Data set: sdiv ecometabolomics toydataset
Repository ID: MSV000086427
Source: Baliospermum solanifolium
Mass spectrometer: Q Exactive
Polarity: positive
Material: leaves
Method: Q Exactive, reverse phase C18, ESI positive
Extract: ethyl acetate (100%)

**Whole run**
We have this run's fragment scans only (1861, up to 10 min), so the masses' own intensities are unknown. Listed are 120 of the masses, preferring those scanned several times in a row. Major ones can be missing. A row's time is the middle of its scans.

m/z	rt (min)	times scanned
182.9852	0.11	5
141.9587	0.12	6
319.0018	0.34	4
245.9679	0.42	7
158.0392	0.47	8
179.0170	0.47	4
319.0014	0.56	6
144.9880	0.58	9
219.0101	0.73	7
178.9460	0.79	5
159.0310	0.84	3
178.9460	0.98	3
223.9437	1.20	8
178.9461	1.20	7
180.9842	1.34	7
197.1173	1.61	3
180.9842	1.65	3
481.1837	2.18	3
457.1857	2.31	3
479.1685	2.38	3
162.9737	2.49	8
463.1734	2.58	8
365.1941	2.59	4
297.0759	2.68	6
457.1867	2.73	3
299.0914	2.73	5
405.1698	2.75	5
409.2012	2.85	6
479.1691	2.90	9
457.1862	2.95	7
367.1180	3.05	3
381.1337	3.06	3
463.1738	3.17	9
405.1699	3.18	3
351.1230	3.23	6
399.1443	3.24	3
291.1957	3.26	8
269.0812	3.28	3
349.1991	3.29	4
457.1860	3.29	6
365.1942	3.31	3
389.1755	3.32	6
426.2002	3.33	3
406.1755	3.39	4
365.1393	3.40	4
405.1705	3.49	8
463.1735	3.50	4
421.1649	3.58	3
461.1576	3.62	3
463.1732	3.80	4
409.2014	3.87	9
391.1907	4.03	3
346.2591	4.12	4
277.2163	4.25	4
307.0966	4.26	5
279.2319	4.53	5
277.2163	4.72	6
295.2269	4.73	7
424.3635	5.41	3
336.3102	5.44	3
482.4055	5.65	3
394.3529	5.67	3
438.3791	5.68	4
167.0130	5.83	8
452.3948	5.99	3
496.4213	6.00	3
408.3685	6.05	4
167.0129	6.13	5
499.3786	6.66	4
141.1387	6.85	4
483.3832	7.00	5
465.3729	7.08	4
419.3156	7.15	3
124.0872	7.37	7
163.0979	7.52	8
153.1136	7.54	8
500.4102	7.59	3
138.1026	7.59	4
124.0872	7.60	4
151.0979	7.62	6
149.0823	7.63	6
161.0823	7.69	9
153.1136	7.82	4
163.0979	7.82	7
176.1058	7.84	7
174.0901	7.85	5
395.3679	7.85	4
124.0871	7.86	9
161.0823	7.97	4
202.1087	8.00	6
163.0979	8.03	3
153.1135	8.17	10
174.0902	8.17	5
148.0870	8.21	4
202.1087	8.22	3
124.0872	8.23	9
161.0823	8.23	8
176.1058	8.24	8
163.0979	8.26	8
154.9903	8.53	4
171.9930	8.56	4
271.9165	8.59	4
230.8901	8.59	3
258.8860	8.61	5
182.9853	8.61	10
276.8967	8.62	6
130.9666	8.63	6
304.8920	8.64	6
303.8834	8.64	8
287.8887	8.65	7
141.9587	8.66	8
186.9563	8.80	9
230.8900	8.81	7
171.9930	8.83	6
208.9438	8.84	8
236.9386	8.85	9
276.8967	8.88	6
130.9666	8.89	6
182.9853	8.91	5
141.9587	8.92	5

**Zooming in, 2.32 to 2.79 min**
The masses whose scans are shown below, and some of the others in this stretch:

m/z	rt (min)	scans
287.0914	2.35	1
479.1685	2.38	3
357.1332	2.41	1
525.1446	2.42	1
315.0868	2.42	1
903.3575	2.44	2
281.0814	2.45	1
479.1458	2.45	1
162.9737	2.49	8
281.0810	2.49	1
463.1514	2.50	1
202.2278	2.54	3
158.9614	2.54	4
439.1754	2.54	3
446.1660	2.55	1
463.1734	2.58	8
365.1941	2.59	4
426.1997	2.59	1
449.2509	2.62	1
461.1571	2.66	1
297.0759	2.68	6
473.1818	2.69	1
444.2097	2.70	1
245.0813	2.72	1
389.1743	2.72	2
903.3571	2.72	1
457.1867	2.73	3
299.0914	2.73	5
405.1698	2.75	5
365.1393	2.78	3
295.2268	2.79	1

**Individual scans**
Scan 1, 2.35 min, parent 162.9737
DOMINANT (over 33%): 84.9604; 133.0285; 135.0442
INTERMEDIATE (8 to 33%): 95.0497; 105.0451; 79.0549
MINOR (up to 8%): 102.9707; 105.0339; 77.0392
Likely calcium adduct ion: CaC3H7O3S+. (p = 0.60)

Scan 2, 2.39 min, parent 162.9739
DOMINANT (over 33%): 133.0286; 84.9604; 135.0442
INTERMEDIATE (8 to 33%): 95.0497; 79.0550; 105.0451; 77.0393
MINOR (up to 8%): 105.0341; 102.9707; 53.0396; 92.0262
Likely calcium adduct ion: CaC3H7O3S+. (p = 0.60)

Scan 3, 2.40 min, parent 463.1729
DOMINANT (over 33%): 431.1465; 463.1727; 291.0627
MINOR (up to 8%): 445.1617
C25H28NaO7+; most likely C25H28O7 as [M+Na]+. No structure assigned. (p = 0.88).
Peak assignments:
- 291.0627 C16H12NaO4+
- 431.1465 C24H24NaO6+
- 463.1727 precursor

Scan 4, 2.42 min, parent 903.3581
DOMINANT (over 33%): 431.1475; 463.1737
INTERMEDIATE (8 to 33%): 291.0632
Tentative composition C50H56NaO14+. (p = 0.78).
Peak assignments:
- 291.0632 C16H12NaO4+
- 431.1475 C24H24NaO6+
- 463.1737 C25H28NaO7+

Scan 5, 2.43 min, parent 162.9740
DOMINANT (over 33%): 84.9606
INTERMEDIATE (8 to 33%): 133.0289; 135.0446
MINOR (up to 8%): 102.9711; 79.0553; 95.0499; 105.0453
Likely calcium adduct ion: CaC3H7O3S+. (p = 0.60)

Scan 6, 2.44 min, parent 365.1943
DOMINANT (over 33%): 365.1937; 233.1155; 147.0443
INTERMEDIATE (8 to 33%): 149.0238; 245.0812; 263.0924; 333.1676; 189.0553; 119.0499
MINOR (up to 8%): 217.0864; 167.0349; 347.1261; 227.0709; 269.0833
C18H30NaO6+; most likely C18H30O6 as [M+Na]+. No structure assigned. This scan alone may not settle the call. (p = 0.91).
Peak assignments:
- 119.0499 C8H7O+
- 147.0443 C9H7O2+
- 149.0238 C8H5O3+
- 167.0349 C8H7O4+
- 189.0553 C11H9O3+
- 233.1155 C12H18NaO3+
- 333.1676 C17H26NaO5+
- 365.1937 precursor

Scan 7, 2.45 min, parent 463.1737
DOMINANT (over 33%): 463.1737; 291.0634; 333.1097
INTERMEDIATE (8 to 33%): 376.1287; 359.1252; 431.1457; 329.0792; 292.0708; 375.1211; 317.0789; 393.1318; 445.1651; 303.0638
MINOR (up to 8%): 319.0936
Tentative composition C25H28NaO7+. (p = 0.55).
Peak assignments:
- 291.0634 C16H12NaO4+
- 292.0708 C16H13NaO4+•
- 303.0638 C17H12NaO4+
- 317.0789 C18H14NaO4+
- 329.0792 C19H14NaO4+
- 333.1097 C19H18NaO4+
- 375.1211 C21H20NaO5+
- 376.1287 C21H21NaO5+•
- 393.1318 C21H22NaO6+
- 445.1651 C25H26NaO6+
- 463.1737 precursor

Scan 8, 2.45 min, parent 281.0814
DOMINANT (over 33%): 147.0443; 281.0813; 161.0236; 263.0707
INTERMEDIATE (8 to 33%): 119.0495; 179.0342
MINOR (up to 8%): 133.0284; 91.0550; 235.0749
The ion is C17H13O4+. (p = 1.00). Class: Linear 1,3-diarylpropanoids.
Peak assignments:
- 91.0550 C7H7+
- 119.0495 C8H7O+
- 133.0284 C8H5O2+
- 147.0443 C9H7O2+
- 161.0236 C9H5O3+
- 179.0342 C9H7O4+
- 263.0707 C17H11O3+
- 281.0813 precursor

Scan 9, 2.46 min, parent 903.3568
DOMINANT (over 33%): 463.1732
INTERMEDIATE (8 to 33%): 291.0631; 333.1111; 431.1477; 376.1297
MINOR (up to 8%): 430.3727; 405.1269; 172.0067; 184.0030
Tentative composition C50H56NaO14+. (p = 0.78).
Peak assignments:
- 291.0631 C16H12NaO4+
- 333.1111 C19H18NaO4+
- 376.1297 C21H21NaO5+•
- 431.1477 C24H24NaO6+
- 463.1732 C25H28NaO7+

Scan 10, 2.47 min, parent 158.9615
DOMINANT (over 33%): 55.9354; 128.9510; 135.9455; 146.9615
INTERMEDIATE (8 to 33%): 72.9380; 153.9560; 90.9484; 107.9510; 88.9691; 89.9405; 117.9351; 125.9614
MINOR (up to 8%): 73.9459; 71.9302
Likely salt cluster ion. (p = 0.80)

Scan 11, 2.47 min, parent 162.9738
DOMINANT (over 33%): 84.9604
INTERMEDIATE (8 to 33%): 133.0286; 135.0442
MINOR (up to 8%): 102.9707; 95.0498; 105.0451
Likely calcium adduct ion: CaC3H7O3S+. (p = 0.60)

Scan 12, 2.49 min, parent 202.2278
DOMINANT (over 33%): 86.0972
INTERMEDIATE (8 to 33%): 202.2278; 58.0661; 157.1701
The ion is C11H28N3+. (p = 1.00). Class: Organonitrogen compounds.
Peak assignments:
- 58.0661 C3H8N+
- 86.0972 C5H12N+
- 157.1701 C9H21N2+
- 202.2278 precursor
Candidates for C11H27N3 [M+H]+, with the chance of each:
- 0.51 2,6,10-Trimethyl-2,6,10-triazaundecane, CN(C)CCCN(C)CCCN(C)C
- 0.49 not listed

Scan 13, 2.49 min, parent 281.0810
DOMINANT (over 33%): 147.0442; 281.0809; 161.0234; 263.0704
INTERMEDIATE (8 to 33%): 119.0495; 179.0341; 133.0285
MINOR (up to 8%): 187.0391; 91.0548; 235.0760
The ion is C17H13O4+. (p = 1.00). Class: Linear 1,3-diarylpropanoids.
Peak assignments:
- 91.0548 C7H7+
- 119.0495 C8H7O+
- 133.0285 C8H5O2+
- 147.0442 C9H7O2+
- 161.0234 C9H5O3+
- 179.0341 C9H7O4+
- 187.0391 C11H7O3+
- 235.0760 C16H11O2+
- 263.0704 C17H11O3+
- 281.0809 precursor

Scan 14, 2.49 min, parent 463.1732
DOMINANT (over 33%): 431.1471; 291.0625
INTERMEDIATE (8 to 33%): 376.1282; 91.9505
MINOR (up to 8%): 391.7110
C25H28NaO7+; most likely C25H28O7 as [M+Na]+. No structure assigned. This scan alone may not settle the call. (p = 0.79).
Peak assignments:
- 376.1282 C21H21NaO5+•
- 431.1471 C24H24NaO6+

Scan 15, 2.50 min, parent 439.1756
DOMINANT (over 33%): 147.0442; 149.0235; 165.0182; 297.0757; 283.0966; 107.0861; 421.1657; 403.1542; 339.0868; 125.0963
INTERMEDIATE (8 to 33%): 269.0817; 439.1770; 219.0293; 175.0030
The ion is C25H27O7+. (p = 0.99).
Peak assignments:
- 107.0861 C8H11+
- 125.0963 C8H13O+
- 147.0442 C9H7O2+
- 149.0235 C8H5O3+
- 165.0182 C8H5O4+
- 219.0293 C11H7O5+
- 269.0817 C16H13O4+
- 283.0966 C17H15O4+
- 297.0757 C17H13O5+
- 339.0868 C19H15O6+
- 403.1542 C25H23O5+
- 421.1657 C25H25O6+
- 439.1770 precursor

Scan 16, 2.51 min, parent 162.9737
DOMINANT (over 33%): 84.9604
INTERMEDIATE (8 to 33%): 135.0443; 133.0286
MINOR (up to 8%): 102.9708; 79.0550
Likely calcium adduct ion: CaC3H7O3S+. (p = 0.60)

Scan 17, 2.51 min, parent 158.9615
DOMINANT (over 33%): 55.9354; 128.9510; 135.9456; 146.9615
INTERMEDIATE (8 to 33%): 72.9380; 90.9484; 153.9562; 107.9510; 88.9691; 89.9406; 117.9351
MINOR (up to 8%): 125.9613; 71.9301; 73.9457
Likely salt cluster ion. (p = 0.80)

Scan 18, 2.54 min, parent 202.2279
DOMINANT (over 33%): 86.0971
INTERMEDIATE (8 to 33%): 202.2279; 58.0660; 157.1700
The ion is C11H28N3+. (p = 1.00). Class: Organonitrogen compounds.
Peak assignments:
- 58.0660 C3H8N+
- 86.0971 C5H12N+
- 157.1700 C9H21N2+
- 202.2279 precursor
Candidates for C11H27N3 [M+H]+, with the chance of each:
- 0.51 2,6,10-Trimethyl-2,6,10-triazaundecane, CN(C)CCCN(C)CCCN(C)C
- 0.49 not listed

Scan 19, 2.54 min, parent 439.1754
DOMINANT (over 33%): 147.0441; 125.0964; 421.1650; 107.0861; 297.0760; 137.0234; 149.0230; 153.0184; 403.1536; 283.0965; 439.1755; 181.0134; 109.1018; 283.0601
C25H27O7+; most likely C25H26O7 as [M+H]+. No structure assigned. (p = 0.94).
Peak assignments:
- 107.0861 C8H11+
- 109.1018 C8H13+
- 125.0964 C8H13O+
- 137.0234 C7H5O3+
- 147.0441 C9H7O2+
- 149.0230 C8H5O3+
- 153.0184 C7H5O4+
- 181.0134 C8H5O5+
- 283.0601 C16H11O5+
- 283.0965 C17H15O4+
- 297.0760 C17H13O5+
- 421.1650 C25H25O6+
- 439.1755 precursor

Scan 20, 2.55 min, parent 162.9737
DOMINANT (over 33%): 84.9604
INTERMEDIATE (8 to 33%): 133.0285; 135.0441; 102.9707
Likely calcium adduct ion: CaC3H7O3S+. (p = 0.60)

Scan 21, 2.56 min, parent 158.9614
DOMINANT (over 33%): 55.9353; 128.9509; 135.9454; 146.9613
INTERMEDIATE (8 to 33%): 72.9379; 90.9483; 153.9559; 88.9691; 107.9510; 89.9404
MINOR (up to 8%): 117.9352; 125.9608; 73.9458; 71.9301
Likely salt cluster ion. (p = 0.80)

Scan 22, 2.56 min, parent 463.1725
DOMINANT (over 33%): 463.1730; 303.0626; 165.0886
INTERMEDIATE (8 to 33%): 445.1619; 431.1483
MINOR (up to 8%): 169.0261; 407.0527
C25H28NaO7+; most likely C25H28O7 as [M+Na]+. No structure assigned.

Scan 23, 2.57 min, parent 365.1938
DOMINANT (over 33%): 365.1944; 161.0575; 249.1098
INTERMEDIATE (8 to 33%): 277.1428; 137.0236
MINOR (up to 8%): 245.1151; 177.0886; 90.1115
C18H30NaO6+; most likely C18H30O6 as [M+Na]+. No structure assigned. This scan alone may not settle the call. (p = 0.87).
Peak assignments:
- 137.0236 C7H5O3+
- 161.0575 C8H10NaO2+
- 177.0886 C9H14NaO2+
- 245.1151 C13H18NaO3+
- 249.1098 C12H18NaO4+
- 277.1428 C14H22NaO4+
- 365.1944 precursor

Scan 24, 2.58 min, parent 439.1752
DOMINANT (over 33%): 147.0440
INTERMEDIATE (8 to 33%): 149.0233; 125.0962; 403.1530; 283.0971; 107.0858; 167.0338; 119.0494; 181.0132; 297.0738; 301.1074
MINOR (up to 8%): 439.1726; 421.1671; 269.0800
C25H27O7+; most likely C25H26O7 as [M+H]+. No structure assigned. (p = 0.93).
Peak assignments:
- 107.0858 C8H11+
- 119.0494 C8H7O+
- 125.0962 C8H13O+
- 147.0440 C9H7O2+
- 149.0233 C8H5O3+
- 167.0338 C8H7O4+
- 181.0132 C8H5O5+
- 283.0971 C17H15O4+
- 301.1074 C17H17O5+
- 421.1671 C25H25O6+
- 439.1726 precursor

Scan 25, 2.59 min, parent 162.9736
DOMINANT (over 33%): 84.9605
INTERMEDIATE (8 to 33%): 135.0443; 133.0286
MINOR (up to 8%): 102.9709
Likely calcium adduct ion: CaC3H7O3S+. (p = 0.60)

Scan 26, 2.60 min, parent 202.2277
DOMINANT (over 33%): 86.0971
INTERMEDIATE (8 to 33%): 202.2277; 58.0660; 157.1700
The ion is C11H28N3+. (p = 1.00). Class: Organonitrogen compounds.
Peak assignments:
- 58.0660 C3H8N+
- 86.0971 C5H12N+
- 157.1700 C9H21N2+
- 202.2277 precursor
Candidates for C11H27N3 [M+H]+, with the chance of each:
- 0.51 2,6,10-Trimethyl-2,6,10-triazaundecane, CN(C)CCCN(C)CCCN(C)C
- 0.49 not listed

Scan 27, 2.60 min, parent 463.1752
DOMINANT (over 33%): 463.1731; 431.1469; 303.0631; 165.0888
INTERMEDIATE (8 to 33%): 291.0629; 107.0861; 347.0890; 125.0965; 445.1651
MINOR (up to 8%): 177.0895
C25H28NaO7+; most likely C25H28O7 as [M+Na]+. No structure assigned. (p = 0.84).
Peak assignments:
- 107.0861 C8H11+
- 125.0965 C8H13O+
- 165.0888 C8H14NaO2+
- 177.0895 C9H14NaO2+
- 291.0629 C16H12NaO4+
- 303.0631 C17H12NaO4+
- 347.0890 C19H16NaO5+
- 431.1469 C24H24NaO6+
- 445.1651 C25H26NaO6+
- 463.1731 precursor

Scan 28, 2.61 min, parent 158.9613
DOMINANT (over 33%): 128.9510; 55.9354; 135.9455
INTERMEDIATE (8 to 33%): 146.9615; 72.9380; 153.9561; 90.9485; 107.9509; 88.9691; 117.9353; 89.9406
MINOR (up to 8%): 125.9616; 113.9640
Likely salt cluster ion. (p = 0.80)

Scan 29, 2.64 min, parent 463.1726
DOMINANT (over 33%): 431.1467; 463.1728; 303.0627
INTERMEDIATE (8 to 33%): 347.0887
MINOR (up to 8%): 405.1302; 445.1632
C25H28NaO7+; most likely C25H28O7 as [M+Na]+. No structure assigned. (p = 0.78).
Peak assignments:
- 303.0627 C17H12NaO4+
- 431.1467 C24H24NaO6+
- 445.1632 C25H26NaO6+
- 463.1728 precursor

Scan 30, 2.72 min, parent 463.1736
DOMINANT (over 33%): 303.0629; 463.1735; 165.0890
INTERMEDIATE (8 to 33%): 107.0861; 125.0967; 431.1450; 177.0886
C25H28NaO7+; most likely C25H28O7 as [M+Na]+. No structure assigned. (p = 0.85).
Peak assignments:
- 107.0861 C8H11+
- 125.0967 C8H13O+
- 165.0890 C8H14NaO2+
- 177.0886 C9H14NaO2+
- 303.0629 C17H12NaO4+
- 463.1735 precursor

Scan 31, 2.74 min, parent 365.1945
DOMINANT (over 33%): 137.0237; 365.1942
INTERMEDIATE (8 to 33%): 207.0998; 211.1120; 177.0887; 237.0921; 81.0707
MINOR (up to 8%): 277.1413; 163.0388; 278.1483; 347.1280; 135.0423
C18H30NaO6+; most likely C18H30O6 as [M+Na]+. No structure assigned. This scan alone may not settle the call. (p = 0.89).
Peak assignments:
- 81.0707 C6H9+
- 135.0423 C6H8NaO2+
- 137.0237 C7H5O3+
- 163.0388 C9H7O3+
- 177.0887 C9H14NaO2+
- 207.0998 C10H16NaO3+
- 211.1120 C15H15O+
- 277.1413 C14H22NaO4+
- 365.1942 precursor

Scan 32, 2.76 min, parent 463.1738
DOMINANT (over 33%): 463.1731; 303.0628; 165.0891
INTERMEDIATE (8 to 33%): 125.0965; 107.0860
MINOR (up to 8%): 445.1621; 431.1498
C25H28NaO7+; most likely C25H28O7 as [M+Na]+. No structure assigned. (p = 0.84).
Peak assignments:
- 107.0860 C8H11+
- 125.0965 C8H13O+
- 165.0891 C8H14NaO2+
- 303.0628 C17H12NaO4+
- 445.1621 C25H26NaO6+
- 463.1731 precursor

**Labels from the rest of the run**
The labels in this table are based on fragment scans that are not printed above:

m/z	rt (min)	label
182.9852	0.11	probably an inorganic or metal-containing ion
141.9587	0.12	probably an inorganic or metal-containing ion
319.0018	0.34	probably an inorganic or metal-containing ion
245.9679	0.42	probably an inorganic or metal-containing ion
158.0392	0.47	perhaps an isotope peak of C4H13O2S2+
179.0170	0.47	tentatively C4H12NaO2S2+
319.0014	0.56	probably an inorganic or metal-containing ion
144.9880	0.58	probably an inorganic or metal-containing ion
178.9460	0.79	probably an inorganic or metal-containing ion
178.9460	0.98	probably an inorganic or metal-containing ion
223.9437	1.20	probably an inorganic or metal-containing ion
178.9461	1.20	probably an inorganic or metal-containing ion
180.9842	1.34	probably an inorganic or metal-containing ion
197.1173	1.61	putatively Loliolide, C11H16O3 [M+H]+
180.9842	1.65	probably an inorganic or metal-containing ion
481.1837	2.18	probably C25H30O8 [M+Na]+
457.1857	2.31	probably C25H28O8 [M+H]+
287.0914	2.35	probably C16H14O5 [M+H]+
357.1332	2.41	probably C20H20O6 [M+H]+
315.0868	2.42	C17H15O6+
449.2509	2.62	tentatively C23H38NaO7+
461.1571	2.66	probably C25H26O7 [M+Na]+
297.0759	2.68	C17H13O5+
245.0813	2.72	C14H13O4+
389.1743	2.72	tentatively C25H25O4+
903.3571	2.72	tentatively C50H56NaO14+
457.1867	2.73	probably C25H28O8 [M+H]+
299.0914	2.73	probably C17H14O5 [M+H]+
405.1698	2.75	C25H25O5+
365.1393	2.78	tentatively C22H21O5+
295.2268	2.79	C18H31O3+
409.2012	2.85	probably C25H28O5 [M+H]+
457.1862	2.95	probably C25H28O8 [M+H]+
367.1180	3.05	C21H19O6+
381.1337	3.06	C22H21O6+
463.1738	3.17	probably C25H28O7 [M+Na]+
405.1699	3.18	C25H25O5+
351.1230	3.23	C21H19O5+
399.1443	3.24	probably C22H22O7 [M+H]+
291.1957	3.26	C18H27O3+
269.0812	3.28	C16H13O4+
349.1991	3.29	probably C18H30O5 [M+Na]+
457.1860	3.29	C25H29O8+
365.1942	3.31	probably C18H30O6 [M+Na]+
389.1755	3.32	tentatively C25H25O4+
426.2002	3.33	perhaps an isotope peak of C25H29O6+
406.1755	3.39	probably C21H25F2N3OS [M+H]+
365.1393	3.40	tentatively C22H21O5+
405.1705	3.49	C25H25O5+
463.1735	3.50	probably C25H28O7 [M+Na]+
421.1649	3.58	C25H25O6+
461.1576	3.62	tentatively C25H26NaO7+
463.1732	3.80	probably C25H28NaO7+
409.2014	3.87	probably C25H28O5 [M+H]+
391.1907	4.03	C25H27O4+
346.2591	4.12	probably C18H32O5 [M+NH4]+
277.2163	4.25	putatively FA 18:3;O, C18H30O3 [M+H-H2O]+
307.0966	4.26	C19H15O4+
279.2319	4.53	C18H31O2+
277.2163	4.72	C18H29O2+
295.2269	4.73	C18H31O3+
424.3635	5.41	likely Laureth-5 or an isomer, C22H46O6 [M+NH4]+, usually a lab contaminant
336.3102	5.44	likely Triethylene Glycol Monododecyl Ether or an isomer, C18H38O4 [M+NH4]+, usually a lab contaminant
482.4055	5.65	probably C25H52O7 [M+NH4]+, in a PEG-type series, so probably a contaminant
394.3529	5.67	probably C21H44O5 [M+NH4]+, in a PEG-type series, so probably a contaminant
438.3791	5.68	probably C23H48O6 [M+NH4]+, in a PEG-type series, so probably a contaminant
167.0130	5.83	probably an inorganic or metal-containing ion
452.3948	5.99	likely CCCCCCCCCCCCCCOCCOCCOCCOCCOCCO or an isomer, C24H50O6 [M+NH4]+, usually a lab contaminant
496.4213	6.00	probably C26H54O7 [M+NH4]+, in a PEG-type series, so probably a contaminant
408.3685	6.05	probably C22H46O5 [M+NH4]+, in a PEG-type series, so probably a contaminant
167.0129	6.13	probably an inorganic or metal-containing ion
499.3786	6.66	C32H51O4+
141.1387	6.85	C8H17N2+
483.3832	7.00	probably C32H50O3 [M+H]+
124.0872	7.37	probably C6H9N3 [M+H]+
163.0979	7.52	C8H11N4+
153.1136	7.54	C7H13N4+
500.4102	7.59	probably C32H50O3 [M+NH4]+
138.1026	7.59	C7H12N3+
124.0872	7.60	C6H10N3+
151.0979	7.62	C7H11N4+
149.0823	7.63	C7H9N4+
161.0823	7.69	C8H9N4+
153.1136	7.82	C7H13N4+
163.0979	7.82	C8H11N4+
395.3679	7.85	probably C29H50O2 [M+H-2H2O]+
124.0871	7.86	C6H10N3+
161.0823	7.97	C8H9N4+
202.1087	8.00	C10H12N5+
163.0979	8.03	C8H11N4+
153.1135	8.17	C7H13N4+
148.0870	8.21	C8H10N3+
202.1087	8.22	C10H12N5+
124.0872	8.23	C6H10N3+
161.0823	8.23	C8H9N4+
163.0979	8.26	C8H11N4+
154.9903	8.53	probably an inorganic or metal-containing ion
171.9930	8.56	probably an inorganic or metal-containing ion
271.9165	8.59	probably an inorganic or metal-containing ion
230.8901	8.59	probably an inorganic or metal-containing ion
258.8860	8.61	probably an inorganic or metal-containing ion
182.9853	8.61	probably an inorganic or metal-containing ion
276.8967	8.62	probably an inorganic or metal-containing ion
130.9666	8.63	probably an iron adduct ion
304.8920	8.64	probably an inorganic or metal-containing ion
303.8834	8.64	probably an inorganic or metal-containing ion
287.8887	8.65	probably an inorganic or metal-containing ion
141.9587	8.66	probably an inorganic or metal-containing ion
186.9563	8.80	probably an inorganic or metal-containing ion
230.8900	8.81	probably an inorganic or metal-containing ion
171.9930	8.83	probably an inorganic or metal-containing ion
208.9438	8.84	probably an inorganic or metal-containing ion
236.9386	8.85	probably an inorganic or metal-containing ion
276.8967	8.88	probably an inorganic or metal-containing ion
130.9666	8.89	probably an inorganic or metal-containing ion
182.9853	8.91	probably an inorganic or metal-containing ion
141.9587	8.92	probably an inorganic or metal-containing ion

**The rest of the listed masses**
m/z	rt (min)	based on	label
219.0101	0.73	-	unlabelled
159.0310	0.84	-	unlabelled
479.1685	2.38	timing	probably [M+Na]+ of the molecule that gives 457.1857 (C25H28O8)
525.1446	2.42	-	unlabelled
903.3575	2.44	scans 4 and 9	tentatively C50H56NaO14+
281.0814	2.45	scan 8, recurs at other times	C17H13O4+ (perhaps background, or a peak's tail)
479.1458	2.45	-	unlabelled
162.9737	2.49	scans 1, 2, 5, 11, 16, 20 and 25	probably a calcium adduct ion
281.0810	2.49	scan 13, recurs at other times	C17H13O4+ (perhaps background, or a peak's tail)
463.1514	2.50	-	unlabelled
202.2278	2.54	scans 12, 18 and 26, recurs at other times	C11H28N3+ (perhaps background, or a peak's tail)
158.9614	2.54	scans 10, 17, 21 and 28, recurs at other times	probably a salt cluster ion (perhaps background, or a peak's tail)
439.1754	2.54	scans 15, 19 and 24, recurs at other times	probably C25H26O7 [M+H]+ (perhaps background, or a peak's tail)
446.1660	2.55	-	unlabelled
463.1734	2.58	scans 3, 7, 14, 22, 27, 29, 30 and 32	probably C25H28O7 [M+Na]+
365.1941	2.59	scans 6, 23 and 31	probably C18H30O6 [M+Na]+
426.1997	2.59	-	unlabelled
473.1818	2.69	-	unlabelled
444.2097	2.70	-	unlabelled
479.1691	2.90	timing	probably [M+Na]+ of the molecule that gives 457.1862 (C25H28O8)
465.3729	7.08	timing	probably [M+H-H2O]+ of the molecule that gives 483.3832 (C32H50O3)
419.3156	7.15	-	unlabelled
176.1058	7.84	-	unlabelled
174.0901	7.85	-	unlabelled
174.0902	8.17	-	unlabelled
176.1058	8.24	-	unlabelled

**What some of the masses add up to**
- At 2.31 min, 2 masses probably come from one molecule, C25H28O8: 457.1857 [M+H]+ and 479.1685 [M+Na]+.
- At 2.95 min, 2 masses probably come from one molecule, C25H28O8: 457.1862 [M+H]+ and 479.1691 [M+Na]+.
- At 7.00 min, 2 masses probably come from one molecule, C32H50O3: 483.3832 [M+H]+ and 465.3729 [M+H-H2O]+.